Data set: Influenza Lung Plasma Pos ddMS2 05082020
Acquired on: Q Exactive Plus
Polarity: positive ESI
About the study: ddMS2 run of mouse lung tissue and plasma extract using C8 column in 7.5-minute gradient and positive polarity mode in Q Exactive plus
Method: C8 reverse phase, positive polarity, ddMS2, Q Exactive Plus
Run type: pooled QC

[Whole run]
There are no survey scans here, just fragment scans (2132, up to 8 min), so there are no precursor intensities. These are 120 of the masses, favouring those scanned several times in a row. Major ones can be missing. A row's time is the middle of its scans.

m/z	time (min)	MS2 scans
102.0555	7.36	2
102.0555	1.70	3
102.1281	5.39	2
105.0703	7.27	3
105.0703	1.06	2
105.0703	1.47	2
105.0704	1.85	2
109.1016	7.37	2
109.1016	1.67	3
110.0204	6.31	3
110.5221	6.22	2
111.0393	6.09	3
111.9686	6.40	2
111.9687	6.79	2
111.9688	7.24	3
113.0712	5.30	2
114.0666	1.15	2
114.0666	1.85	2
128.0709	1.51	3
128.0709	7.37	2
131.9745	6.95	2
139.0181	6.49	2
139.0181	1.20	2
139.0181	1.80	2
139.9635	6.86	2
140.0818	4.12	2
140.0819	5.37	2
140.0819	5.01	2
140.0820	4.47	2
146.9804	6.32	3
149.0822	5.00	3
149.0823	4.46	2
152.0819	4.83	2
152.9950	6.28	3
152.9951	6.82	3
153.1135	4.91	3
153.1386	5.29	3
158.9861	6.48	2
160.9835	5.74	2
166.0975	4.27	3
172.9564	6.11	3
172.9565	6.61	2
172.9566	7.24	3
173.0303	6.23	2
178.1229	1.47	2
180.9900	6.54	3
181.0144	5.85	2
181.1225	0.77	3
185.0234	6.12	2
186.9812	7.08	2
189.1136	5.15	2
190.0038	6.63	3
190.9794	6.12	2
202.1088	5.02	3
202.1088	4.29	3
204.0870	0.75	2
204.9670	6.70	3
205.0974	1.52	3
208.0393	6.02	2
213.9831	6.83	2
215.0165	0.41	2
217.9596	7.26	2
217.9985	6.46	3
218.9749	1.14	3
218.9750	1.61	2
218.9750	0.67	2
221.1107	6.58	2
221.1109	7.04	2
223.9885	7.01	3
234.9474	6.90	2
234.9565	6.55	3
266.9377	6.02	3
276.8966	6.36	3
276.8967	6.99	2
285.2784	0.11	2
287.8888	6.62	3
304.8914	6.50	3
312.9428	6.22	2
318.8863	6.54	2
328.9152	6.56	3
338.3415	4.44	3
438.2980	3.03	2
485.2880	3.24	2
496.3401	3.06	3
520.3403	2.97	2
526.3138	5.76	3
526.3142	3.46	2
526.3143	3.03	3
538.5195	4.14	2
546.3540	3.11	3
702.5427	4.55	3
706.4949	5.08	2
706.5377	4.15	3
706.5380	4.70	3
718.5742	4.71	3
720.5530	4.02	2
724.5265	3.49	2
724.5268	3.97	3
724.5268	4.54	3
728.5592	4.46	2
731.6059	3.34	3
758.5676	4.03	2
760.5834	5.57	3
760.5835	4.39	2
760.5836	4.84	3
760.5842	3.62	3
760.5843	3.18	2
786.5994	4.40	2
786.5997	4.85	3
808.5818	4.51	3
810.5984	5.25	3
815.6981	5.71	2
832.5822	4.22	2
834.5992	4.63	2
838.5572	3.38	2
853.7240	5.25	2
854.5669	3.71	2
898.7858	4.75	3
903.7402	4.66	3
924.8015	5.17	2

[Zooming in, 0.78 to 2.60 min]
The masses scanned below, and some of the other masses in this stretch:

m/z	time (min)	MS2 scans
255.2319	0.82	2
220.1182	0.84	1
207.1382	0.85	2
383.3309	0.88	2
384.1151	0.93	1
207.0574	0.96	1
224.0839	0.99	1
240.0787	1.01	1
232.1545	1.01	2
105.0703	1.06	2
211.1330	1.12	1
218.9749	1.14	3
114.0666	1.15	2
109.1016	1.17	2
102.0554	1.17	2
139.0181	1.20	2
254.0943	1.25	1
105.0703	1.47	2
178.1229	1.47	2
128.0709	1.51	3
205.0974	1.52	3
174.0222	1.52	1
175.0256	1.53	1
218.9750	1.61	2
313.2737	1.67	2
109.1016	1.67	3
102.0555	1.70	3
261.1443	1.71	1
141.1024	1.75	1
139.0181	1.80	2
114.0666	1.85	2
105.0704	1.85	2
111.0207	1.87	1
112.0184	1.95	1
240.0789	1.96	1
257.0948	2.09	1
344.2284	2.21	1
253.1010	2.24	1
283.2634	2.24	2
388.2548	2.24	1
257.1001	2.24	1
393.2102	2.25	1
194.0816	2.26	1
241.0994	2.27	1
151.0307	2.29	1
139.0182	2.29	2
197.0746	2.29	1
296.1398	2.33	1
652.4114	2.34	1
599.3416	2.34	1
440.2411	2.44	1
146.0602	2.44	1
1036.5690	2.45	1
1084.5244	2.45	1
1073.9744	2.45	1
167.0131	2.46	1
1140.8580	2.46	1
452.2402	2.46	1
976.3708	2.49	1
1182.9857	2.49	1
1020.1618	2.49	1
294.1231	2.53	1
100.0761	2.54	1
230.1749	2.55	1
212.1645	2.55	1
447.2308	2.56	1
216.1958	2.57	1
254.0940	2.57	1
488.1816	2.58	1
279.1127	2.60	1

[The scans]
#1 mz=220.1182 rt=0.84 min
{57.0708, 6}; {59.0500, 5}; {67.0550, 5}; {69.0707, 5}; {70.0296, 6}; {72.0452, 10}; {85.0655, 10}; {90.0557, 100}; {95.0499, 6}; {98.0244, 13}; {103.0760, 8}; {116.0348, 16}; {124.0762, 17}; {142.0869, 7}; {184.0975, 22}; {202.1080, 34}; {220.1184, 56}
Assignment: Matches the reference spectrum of pantothenic acid. Formula C9H17NO5, ion [M+H]+, structure CC(C)(CO)C(O)C(=O)NCCC(=O)O. Belongs to Organooxygen compounds.
Annotated peaks: 220.1184 C9H18NO5+ precursor; 202.1080 C9H16NO4+ (H2O lost); 184.0975 C9H14NO3+ (2 H2O lost); 142.0869 C7H12NO2+ (C2H6O3 lost); 124.0762 C7H10NO+; 116.0348 C4H6NO3+ (C5H12O2 lost); 103.0760 C5H11O2+ (C4H7NO3 lost); 98.0244 C4H4NO2+; 95.0499 C6H7O+; 90.0557 C3H8NO2+ (C6H10O3 lost); 85.0655 C5H9O+ (C4H9NO4 lost); 72.0452 C3H6NO+ (C6H12O4 lost); 70.0296 C3H4NO+ (C6H14O4 lost); 69.0707 C5H9+ (C4H9NO5 lost); 67.0550 C5H7+ (C4H11NO5 lost); 59.0500 C3H7O+ (C6H11NO4 lost); 57.0708 C4H9+ (C5H9NO5 lost)

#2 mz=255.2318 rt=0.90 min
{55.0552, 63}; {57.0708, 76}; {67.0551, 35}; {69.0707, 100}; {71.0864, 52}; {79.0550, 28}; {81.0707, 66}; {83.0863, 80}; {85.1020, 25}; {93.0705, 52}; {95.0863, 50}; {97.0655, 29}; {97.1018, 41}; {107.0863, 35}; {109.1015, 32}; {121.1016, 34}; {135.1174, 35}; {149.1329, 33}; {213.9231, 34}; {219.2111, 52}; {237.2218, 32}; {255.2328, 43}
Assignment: The ion is C16H31O2+. Likely class: Fatty Acyls.
Annotated peaks: 255.2328 C16H31O2+ precursor; 237.2218 C16H29O+ (H2O lost); 219.2111 C16H27+ (2 H2O lost); 135.1174 C10H15+; 121.1016 C9H13+; 109.1015 C8H13+ (C8H18O2 lost); 107.0863 C8H11+; 97.1018 C7H13+ (C9H18O2 lost); 97.0655 C6H9O+ (C10H22O lost); 95.0863 C7H11+ (C9H20O2 lost); 93.0705 C7H9+; 85.1020 C6H13+ (C10H18O2 lost); 83.0863 C6H11+ (C10H20O2 lost); 81.0707 C6H9+ (C10H22O2 lost); 79.0550 C6H7+; 71.0864 C5H11+ (C11H20O2 lost); 69.0707 C5H9+ (C11H22O2 lost); 67.0551 C5H7+ (C11H24O2 lost); 57.0708 C4H9+ (C12H22O2 lost); 55.0552 C4H7+

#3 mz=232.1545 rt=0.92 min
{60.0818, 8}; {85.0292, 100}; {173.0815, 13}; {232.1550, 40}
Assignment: Lipid: CAR 4:0 (C11H21NO4, [M+H]+). Branching and the place of the chain on the backbone are not determined.
Annotated peaks: 232.1550 C11H22NO4+ precursor; 173.0815 C8H13O4+ (C3H9N lost); 85.0292 C4H5O2+ (C7H17NO2 lost); 60.0818 C3H10N+ (C8H12O4 lost)

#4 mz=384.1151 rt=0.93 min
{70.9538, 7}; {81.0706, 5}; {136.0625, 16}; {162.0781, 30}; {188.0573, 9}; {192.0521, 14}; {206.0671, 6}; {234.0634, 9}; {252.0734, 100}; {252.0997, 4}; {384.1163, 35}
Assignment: C14H17N5O8, seen as [M+H]+. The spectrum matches S-N6-succinyladenosine, O=C(O)CC(Nc1ncnc2c1ncn2C1OC(CO)C(O)C1O)C(=O)O (MSI level 2). No standard was run, so an isomer is possible. Class: Nucleosides, nucleotides, and analogues / Purine nucleosides.
Annotated peaks: 384.1163 C14H18N5O8+ precursor; 234.0634 C9H8N5O3+ (C5H10O5 lost); 206.0671 C7H12NO6+ (C7H6N4O2 lost); 162.0781 C7H8N5+; 136.0625 C5H6N5+ protonated adenine

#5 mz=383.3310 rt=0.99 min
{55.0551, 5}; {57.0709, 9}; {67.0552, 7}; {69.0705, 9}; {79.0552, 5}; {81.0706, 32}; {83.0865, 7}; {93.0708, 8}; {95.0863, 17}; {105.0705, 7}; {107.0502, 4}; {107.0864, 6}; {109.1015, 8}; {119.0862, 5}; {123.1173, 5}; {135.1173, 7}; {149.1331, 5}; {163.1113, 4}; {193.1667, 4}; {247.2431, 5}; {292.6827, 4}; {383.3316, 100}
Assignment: The ion is C27H43O+. Likely class: Steroids and steroid derivatives.
Candidates for C27H42O [M+H]+, with the chance of each: CC(C)CCCC(C)C1CCC2C3CCC4=CC(=O)C=CC4(C)C3CCC12C (0.15); 3,5-cholestadien-7-one, CC(C)CCCC(C)C1CCC2C3C(=O)C=C4C=CCCC4(C)C3CCC12C (0.11); other (0.74)
Annotated peaks: 383.3316 C27H43O+ precursor; 247.2431 C18H31+ (C9H12O lost); 149.1331 C11H17+; 135.1173 C10H15+; 123.1173 C9H15+; 119.0862 C9H11+; 109.1015 C8H13+; 107.0864 C8H11+; 107.0502 C7H7O+; 105.0705 C8H9+; 95.0863 C7H11+; 93.0708 C7H9+; 83.0865 C6H11+; 81.0706 C6H9+; 79.0552 C6H7+; 69.0705 C5H9+; 67.0552 C5H7+; 57.0709 C4H9+; 55.0551 C4H7+

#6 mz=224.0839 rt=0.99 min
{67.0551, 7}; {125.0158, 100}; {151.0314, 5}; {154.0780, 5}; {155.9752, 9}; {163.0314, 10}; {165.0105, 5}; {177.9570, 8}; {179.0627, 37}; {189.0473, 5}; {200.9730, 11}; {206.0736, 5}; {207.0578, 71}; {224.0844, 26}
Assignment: The ion is C12H15ClNO+. Likely class: Benzene and substituted derivatives.
Annotated peaks: 224.0844 C12H15ClNO+ precursor; 207.0578 C12H12ClO+ (NH3 lost); 206.0736 C12H13ClN+ (H2O lost); 189.0473 C12H10Cl+ (H2O + NH3 lost); 179.0627 C11H12Cl+ (CH3NO lost); 165.0105 C9H6ClO+ (C3H9N lost); 163.0314 C10H8Cl+ (C2H7NO lost); 151.0314 C9H8Cl+ (C3H7NO lost); 125.0158 C7H6Cl+ (C5H9NO lost); 67.0551 C5H7+ (C7H8ClNO lost)

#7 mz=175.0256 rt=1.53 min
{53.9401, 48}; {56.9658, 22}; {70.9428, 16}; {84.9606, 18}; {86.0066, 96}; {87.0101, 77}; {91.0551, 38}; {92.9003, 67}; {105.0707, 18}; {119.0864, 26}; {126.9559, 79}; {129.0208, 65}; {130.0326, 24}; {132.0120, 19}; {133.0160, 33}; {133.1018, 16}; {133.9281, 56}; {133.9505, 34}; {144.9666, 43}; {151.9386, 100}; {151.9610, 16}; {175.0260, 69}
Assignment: The ion is C6H8NO3S+. What was isolated is the M+1 isotope of that ion.

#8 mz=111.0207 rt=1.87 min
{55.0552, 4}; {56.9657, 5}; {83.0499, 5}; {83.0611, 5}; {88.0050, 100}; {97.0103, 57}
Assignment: Not annotated.

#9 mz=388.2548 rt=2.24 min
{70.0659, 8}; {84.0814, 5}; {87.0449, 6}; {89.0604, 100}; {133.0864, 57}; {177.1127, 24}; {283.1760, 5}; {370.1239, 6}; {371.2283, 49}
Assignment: Likely Octaethylene glycol, OCCOCCOCCOCCOCCOCCOCCOCCO (C16H34O9, [M+NH4]+). Likely class: Organooxygen compounds.
Candidates for C16H34O9 [M+NH4]+, with the chance of each: Octaethylene glycol, OCCOCCOCCOCCOCCOCCOCCOCCO (0.90); other (0.10)
Annotated peaks: 371.2283 C16H35O9+ (NH3 lost); 283.1760 C12H27O7+ (C4H11NO2 lost); 177.1127 C8H17O4+; 133.0864 C6H13O3+; 89.0604 C4H9O2+; 87.0449 C4H7O2+

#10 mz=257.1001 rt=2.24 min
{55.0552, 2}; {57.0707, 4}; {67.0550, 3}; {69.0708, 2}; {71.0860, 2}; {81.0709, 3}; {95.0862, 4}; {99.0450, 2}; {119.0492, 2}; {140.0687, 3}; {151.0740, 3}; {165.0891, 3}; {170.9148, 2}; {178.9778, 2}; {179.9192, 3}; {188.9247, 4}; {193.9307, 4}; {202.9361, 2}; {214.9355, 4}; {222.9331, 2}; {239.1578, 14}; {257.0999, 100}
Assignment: Fragments with one fitting formula: 99.0450 C5H7O2+, 95.0862 C7H11+, 81.0709 C6H9+, 71.0860 C5H11+, 69.0708 C5H9+, 67.0550 C5H7+, 57.0707 C4H9+, 55.0552 C4H7+.

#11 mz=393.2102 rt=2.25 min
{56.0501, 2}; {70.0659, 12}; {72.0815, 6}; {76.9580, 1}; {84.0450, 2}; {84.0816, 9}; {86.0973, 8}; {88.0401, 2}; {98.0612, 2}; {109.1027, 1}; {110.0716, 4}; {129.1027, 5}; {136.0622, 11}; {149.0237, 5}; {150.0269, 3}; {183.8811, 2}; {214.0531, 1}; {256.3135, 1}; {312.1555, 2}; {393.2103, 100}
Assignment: Elutes with scan 9, and the two masses fit one molecule, C16H34O9, as [M+NH4]+ there and [M+Na]+ here. From this scan alone: Fragments with one fitting formula: 110.0716 C5H8N3+, 98.0612 C5H8NO+, 88.0401 C3H6NO2+, 86.0973 C5H12N+, 84.0816 C5H10N+, 84.0450 C4H6NO+, 72.0815 C4H10N+, 70.0659 C4H8N+, 56.0501 C3H6N+.

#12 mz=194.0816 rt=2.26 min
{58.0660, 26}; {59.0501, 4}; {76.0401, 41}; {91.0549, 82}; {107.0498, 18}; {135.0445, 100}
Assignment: Likely Phenylacetylglycine, O=C(O)CNC(=O)Cc1ccccc1 (C10H11NO3, [M+H]+). Likely class: Carboxylic acids and derivatives.
Candidates for C10H11NO3 [M+H]+, with the chance of each: Phenylacetylglycine, O=C(O)CNC(=O)Cc1ccccc1 (0.89); other (0.11)
Annotated peaks: 135.0445 C8H7O2+ (C2H5NO lost); 107.0498 C7H7O+ (C3H5NO2 lost); 91.0549 C7H7+ benzyl/tropylium; 76.0401 C2H6NO2+ (C8H6O lost); 59.0501 C3H7O+ (C7H5NO2 lost); 58.0660 C3H8N+ (C7H4O3 lost)

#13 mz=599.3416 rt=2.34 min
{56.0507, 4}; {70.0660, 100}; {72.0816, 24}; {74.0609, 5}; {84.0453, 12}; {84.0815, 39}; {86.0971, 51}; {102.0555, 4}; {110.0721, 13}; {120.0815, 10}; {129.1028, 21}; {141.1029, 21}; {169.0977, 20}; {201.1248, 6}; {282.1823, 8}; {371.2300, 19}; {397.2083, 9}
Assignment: Likely formula C27H46N6O9 ([M+H]+, ion C27H47N6O9+). This scan alone may not settle the call.
Annotated peaks: 282.1823 C14H24N3O3+; 201.1248 C9H17N2O3+; 169.0977 C8H13N2O2+; 141.1029 C7H13N2O+; 129.1028 C6H13N2O+; 120.0815 C8H10N+; 110.0721 C5H8N3+; 102.0555 C4H8NO2+; 86.0971 C5H12N+; 84.0815 C5H10N+; 84.0453 C4H6NO+; 74.0609 C3H8NO+; 72.0816 C4H10N+; 70.0660 C4H8N+; 56.0507 C3H6N+

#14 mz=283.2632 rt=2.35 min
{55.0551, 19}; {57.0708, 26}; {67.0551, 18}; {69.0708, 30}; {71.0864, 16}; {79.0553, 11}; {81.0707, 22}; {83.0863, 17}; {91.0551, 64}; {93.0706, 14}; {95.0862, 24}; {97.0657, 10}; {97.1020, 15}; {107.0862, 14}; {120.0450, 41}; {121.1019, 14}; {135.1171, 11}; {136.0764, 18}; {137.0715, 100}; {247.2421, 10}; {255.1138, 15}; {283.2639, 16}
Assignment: The ion is C18H35O2+.
Annotated peaks: 283.2639 C18H35O2+ precursor; 135.1171 C10H15+; 121.1019 C9H13+; 107.0862 C8H11+; 97.1020 C7H13+ (C11H22O2 lost); 97.0657 C6H9O+ (C12H26O lost); 95.0862 C7H11+ (C11H24O2 lost); 93.0706 C7H9+; 91.0551 C7H7+; 83.0863 C6H11+; 81.0707 C6H9+; 79.0553 C6H7+; 71.0864 C5H11+; 69.0708 C5H9+; 67.0551 C5H7+; 57.0708 C4H9+; 55.0551 C4H7+

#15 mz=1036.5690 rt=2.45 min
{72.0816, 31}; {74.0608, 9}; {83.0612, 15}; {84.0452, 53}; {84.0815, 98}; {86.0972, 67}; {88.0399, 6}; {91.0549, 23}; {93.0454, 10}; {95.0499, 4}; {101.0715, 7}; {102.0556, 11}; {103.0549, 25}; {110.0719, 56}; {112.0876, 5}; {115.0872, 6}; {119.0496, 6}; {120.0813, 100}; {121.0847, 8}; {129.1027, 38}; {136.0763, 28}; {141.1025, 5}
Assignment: Fragments with one fitting formula: 136.0763 C8H10NO+, 129.1027 C6H13N2O+, 120.0813 C8H10N+, 115.0872 C5H11N2O+, 112.0876 C5H10N3+, 110.0719 C5H8N3+, 103.0549 C8H7+, 102.0556 C4H8NO2+, 101.0715 C4H9N2O+, 93.0454 C5H5N2+, 91.0549 C7H7+, 88.0399 C3H6NO2+, 86.0972 C5H12N+, 84.0815 C5H10N+, 84.0452 C4H6NO+, 83.0612 C4H7N2+, 74.0608 C3H8NO+, 72.0816 C4H10N+.

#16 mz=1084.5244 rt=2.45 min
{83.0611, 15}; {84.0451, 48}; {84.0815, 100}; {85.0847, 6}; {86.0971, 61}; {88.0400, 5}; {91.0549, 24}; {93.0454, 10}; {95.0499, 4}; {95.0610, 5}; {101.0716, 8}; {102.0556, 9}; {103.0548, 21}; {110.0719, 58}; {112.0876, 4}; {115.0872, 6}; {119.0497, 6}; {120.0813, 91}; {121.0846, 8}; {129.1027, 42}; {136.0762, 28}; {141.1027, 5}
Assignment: Fragments with one fitting formula: 120.0813 C8H10N+, 115.0872 C5H11N2O+, 110.0719 C5H8N3+, 103.0548 C8H7+, 102.0556 C4H8NO2+, 101.0716 C4H9N2O+, 95.0610 C5H7N2+, 93.0454 C5H5N2+, 91.0549 C7H7+, 86.0971 C5H12N+, 84.0815 C5H10N+, 84.0451 C4H6NO+, 83.0611 C4H7N2+.

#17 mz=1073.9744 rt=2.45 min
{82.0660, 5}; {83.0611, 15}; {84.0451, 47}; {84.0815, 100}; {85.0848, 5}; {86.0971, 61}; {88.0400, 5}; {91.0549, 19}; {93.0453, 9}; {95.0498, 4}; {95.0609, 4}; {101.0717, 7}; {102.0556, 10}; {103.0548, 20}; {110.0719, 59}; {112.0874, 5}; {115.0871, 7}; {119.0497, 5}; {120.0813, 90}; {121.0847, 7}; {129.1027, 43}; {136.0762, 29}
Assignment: Fragments with one fitting formula: 136.0762 C8H10NO+, 129.1027 C6H13N2O+, 120.0813 C8H10N+, 115.0871 C5H11N2O+, 110.0719 C5H8N3+, 103.0548 C8H7+, 102.0556 C4H8NO2+, 101.0717 C4H9N2O+, 93.0453 C5H5N2+, 91.0549 C7H7+, 86.0971 C5H12N+, 84.0815 C5H10N+, 84.0451 C4H6NO+, 83.0611 C4H7N2+.

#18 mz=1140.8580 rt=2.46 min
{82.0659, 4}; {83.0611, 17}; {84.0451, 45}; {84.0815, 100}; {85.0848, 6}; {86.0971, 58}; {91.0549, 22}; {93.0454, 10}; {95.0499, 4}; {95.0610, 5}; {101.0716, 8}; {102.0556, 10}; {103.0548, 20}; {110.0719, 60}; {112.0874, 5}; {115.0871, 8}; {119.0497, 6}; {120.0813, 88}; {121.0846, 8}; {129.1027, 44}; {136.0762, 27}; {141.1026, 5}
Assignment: Fragments with one fitting formula: 136.0762 C8H10NO+, 129.1027 C6H13N2O+, 120.0813 C8H10N+, 115.0871 C5H11N2O+, 110.0719 C5H8N3+, 103.0548 C8H7+, 102.0556 C4H8NO2+, 101.0716 C4H9N2O+, 93.0454 C5H5N2+, 91.0549 C7H7+, 86.0971 C5H12N+, 84.0815 C5H10N+, 84.0451 C4H6NO+, 83.0611 C4H7N2+.

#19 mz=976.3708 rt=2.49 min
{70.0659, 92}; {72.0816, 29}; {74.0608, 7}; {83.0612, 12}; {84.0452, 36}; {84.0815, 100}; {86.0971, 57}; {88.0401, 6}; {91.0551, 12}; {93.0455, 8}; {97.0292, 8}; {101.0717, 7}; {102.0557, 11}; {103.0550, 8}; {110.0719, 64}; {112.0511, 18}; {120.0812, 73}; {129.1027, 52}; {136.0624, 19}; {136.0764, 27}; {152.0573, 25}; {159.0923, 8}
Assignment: Fragments with one fitting formula: 159.0923 C10H11N2+, 136.0764 C8H10NO+, 136.0624 C5H6N5+, 120.0812 C8H10N+, 112.0511 C4H6N3O+, 110.0719 C5H8N3+, 103.0550 C8H7+, 102.0557 C4H8NO2+, 101.0717 C4H9N2O+, 97.0292 C5H5O2+, 93.0455 C5H5N2+, 91.0551 C7H7+, 88.0401 C3H6NO2+, 86.0971 C5H12N+, 84.0815 C5H10N+, 84.0452 C4H6NO+, 83.0612 C4H7N2+, 74.0608 C3H8NO+, 72.0816 C4H10N+, 70.0659 C4H8N+.

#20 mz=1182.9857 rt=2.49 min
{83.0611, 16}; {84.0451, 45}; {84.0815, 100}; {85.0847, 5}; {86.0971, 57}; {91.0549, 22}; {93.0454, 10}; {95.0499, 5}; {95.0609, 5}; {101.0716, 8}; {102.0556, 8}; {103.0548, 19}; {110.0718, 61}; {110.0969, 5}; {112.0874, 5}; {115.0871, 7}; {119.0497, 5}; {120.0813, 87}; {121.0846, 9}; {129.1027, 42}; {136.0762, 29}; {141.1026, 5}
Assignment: Fragments with one fitting formula: 120.0813 C8H10N+, 115.0871 C5H11N2O+, 112.0874 C5H10N3+, 110.0718 C5H8N3+, 103.0548 C8H7+, 102.0556 C4H8NO2+, 101.0716 C4H9N2O+, 95.0609 C5H7N2+, 93.0454 C5H5N2+, 91.0549 C7H7+, 86.0971 C5H12N+, 84.0815 C5H10N+, 84.0451 C4H6NO+, 83.0611 C4H7N2+.

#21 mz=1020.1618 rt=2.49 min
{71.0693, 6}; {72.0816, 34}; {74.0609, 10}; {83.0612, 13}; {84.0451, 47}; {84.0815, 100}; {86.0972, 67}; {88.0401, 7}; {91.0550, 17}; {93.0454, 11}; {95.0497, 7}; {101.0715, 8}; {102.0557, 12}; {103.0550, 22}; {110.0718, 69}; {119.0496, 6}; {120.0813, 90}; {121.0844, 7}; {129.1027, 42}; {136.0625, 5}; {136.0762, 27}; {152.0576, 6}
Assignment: Fragments with one fitting formula: 136.0625 C5H6N5+, 120.0813 C8H10N+, 110.0718 C5H8N3+, 103.0550 C8H7+, 102.0557 C4H8NO2+, 101.0715 C4H9N2O+, 95.0497 C6H7O+, 93.0454 C5H5N2+, 91.0550 C7H7+, 88.0401 C3H6NO2+, 86.0972 C5H12N+, 84.0815 C5H10N+, 84.0451 C4H6NO+, 83.0612 C4H7N2+, 74.0609 C3H8NO+, 72.0816 C4H10N+.

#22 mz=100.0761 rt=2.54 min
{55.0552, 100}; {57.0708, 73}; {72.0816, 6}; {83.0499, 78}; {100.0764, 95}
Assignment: The ion is C5H10NO+.
Annotated peaks: 100.0764 C5H10NO+ precursor; 83.0499 C5H7O+ (NH3 lost); 72.0816 C4H10N+ (CO lost); 57.0708 C4H9+ (HNCO lost); 55.0552 C4H7+ (CH3NO lost)

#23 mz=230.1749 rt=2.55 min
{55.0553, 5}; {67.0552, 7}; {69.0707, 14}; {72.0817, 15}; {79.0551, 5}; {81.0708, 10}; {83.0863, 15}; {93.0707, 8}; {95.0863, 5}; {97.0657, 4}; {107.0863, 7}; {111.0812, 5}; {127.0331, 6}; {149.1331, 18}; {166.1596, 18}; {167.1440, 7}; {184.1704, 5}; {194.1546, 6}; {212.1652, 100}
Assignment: Likely formula C12H23NO3 ([M+H]+, ion C12H24NO3+).
Annotated peaks: 212.1652 C12H22NO2+ (H2O lost); 194.1546 C12H20NO+ (2 H2O lost); 184.1704 C11H22NO+ (CH2O2 lost); 167.1440 C11H19O+ (CH5NO2 lost); 166.1596 C11H20N+ (CH2O2 + H2O lost); 149.1331 C11H17+; 111.0812 C7H11O+ (C5H13NO2 lost); 107.0863 C8H11+; 97.0657 C6H9O+ (C6H15NO2 lost); 95.0863 C7H11+ (C5H13NO3 lost); 93.0707 C7H9+; 83.0863 C6H11+ (C6H13NO3 lost); 81.0708 C6H9+ (C6H15NO3 lost); 79.0551 C6H7+; 72.0817 C4H10N+ (C8H14O3 lost); 69.0707 C5H9+ (C7H15NO3 lost); 67.0552 C5H7+ (C7H17NO3 lost); 55.0553 C4H7+ (C8H17NO3 lost)

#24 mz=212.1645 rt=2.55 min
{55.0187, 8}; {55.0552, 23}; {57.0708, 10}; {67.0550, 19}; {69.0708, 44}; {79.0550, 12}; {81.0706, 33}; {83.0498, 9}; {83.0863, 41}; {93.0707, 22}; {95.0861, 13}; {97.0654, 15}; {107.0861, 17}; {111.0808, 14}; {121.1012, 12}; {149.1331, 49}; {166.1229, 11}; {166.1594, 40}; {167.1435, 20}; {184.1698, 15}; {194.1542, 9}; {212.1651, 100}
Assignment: Comes out with scan 23, and the two masses fit one molecule, C12H23NO3, as [M+H]+ there and [M+H-H2O]+ here. So this ion is probably C12H22NO2+.
Annotated peaks: 212.1651 C12H22NO2+ precursor; 167.1435 C11H19O+ (CH3NO lost); 166.1594 C11H20N+ (CH2O2 lost); 149.1331 C11H17+ (CH5NO2 lost); 121.1012 C9H13+ (C3H9NO2 lost); 111.0808 C7H11O+ (C5H11NO lost); 107.0861 C8H11+ (C4H11NO2 lost); 97.0654 C6H9O+ (C6H13NO lost); 95.0861 C7H11+ (C5H11NO2 lost); 93.0707 C7H9+ (C5H13NO2 lost); 83.0863 C6H11+ (C6H11NO2 lost); 83.0498 C5H7O+ (C7H15NO lost); 81.0706 C6H9+ (C6H13NO2 lost); 79.0550 C6H7+ (C6H15NO2 lost); 69.0708 C5H9+ (C7H13NO2 lost); 67.0550 C5H7+ (C7H15NO2 lost); 57.0708 C4H9+ (C8H13NO2 lost); 55.0552 C4H7+ (C8H15NO2 lost)

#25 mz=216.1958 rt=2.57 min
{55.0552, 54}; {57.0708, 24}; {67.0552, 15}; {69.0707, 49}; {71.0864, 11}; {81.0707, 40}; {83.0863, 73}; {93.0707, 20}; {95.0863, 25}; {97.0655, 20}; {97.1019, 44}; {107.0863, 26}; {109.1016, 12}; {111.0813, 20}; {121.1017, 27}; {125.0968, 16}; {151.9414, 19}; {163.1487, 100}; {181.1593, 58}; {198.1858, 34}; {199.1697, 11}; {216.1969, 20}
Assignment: The ion is C12H26NO2+. Likely class: Fatty Acyls.
Annotated peaks: 216.1969 C12H26NO2+ precursor; 199.1697 C12H23O2+ (NH3 lost); 198.1858 C12H24NO+ (H2O lost); 181.1593 C12H21O+ (H2O + NH3 lost); 163.1487 C12H19+ (2 H2O + NH3 lost); 121.1017 C9H13+; 111.0813 C7H11O+; 109.1016 C8H13+; 107.0863 C8H11+; 97.1019 C7H13+ (C5H13NO2 lost); 97.0655 C6H9O+; 95.0863 C7H11+; 93.0707 C7H9+; 83.0863 C6H11+ (C6H15NO2 lost); 81.0707 C6H9+; 71.0864 C5H11+ (C7H15NO2 lost); 69.0707 C5H9+ (C7H17NO2 lost); 67.0552 C5H7+; 57.0708 C4H9+ (C8H17NO2 lost); 55.0552 C4H7+ (C8H19NO2 lost)

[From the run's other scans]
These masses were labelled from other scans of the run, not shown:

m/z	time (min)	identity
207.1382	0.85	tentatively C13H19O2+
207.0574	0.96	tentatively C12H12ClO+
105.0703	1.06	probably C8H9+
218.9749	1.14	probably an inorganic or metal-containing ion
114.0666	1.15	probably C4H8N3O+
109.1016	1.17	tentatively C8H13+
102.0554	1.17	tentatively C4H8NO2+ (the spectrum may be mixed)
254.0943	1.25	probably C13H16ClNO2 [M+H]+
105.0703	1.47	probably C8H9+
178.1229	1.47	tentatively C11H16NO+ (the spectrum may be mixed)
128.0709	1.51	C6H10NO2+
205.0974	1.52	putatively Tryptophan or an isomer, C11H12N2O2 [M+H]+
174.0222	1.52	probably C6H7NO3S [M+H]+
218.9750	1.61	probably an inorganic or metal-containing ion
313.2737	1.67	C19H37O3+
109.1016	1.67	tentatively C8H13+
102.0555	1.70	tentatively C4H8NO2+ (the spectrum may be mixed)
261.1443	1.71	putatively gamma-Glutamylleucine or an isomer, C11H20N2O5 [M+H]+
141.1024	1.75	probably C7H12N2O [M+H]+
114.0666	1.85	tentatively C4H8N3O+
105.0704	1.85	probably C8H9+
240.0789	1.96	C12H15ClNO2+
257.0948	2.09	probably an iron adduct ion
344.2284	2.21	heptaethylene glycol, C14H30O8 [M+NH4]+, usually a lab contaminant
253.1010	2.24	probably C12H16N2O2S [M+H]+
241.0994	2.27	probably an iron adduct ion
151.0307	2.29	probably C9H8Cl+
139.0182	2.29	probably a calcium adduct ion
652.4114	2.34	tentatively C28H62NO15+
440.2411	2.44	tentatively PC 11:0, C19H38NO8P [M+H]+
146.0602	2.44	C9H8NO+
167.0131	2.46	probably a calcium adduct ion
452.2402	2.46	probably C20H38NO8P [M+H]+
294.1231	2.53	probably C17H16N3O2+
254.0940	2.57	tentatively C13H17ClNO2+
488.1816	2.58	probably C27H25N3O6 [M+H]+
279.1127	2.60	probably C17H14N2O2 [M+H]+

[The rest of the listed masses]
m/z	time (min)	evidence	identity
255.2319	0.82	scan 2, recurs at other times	C16H31O2+ (perhaps background, or a peak's tail)
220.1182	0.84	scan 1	putatively pantothenic acid, C9H17NO5 [M+H]+
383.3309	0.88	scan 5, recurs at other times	C27H43O+ (perhaps background, or a peak's tail)
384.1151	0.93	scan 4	putatively S-N6-succinyladenosine, C14H17N5O8 [M+H]+
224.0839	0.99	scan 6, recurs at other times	C12H15ClNO+ (perhaps background, or a peak's tail)
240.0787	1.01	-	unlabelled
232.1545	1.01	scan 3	CAR 4:0, C11H21NO4 [M+H]+
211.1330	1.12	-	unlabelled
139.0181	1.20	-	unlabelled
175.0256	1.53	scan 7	perhaps an isotope peak of C6H8NO3S+
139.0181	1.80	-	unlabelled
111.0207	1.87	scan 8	unlabelled
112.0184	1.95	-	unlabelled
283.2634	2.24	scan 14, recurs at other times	C18H35O2+ (perhaps background, or a peak's tail)
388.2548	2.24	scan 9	likely Octaethylene glycol, C16H34O9 [M+NH4]+, usually a lab contaminant
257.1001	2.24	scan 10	unlabelled
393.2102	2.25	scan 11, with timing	probably [M+Na]+ of the molecule that gives 388.2548 (likely Octaethylene glycol), usually a lab contaminant
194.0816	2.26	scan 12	likely Phenylacetylglycine, C10H11NO3 [M+H]+
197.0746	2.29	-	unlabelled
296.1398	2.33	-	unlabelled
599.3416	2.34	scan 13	probably C27H46N6O9 [M+H]+
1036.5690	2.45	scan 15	unlabelled
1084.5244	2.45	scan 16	unlabelled
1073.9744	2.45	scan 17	unlabelled
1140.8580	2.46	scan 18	unlabelled
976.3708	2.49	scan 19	unlabelled
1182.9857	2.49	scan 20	unlabelled
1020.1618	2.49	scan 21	unlabelled
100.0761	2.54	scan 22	C5H10NO+
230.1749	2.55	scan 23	probably C12H23NO3 [M+H]+
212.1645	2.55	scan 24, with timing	probably [M+H-H2O]+ of the molecule that gives 230.1749 (C12H23NO3)
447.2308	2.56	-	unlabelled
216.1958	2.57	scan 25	C12H26NO2+

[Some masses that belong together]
- At 2.24 min, 2 masses probably come from one molecule, likely Octaethylene glycol (C16H34O9), usually a lab contaminant: 388.2548 [M+NH4]+ and 393.2102 [M+Na]+.
- At 2.55 min, 2 masses probably come from one molecule, C12H23NO3: 230.1749 [M+H]+ and 212.1645 [M+H-H2O]+.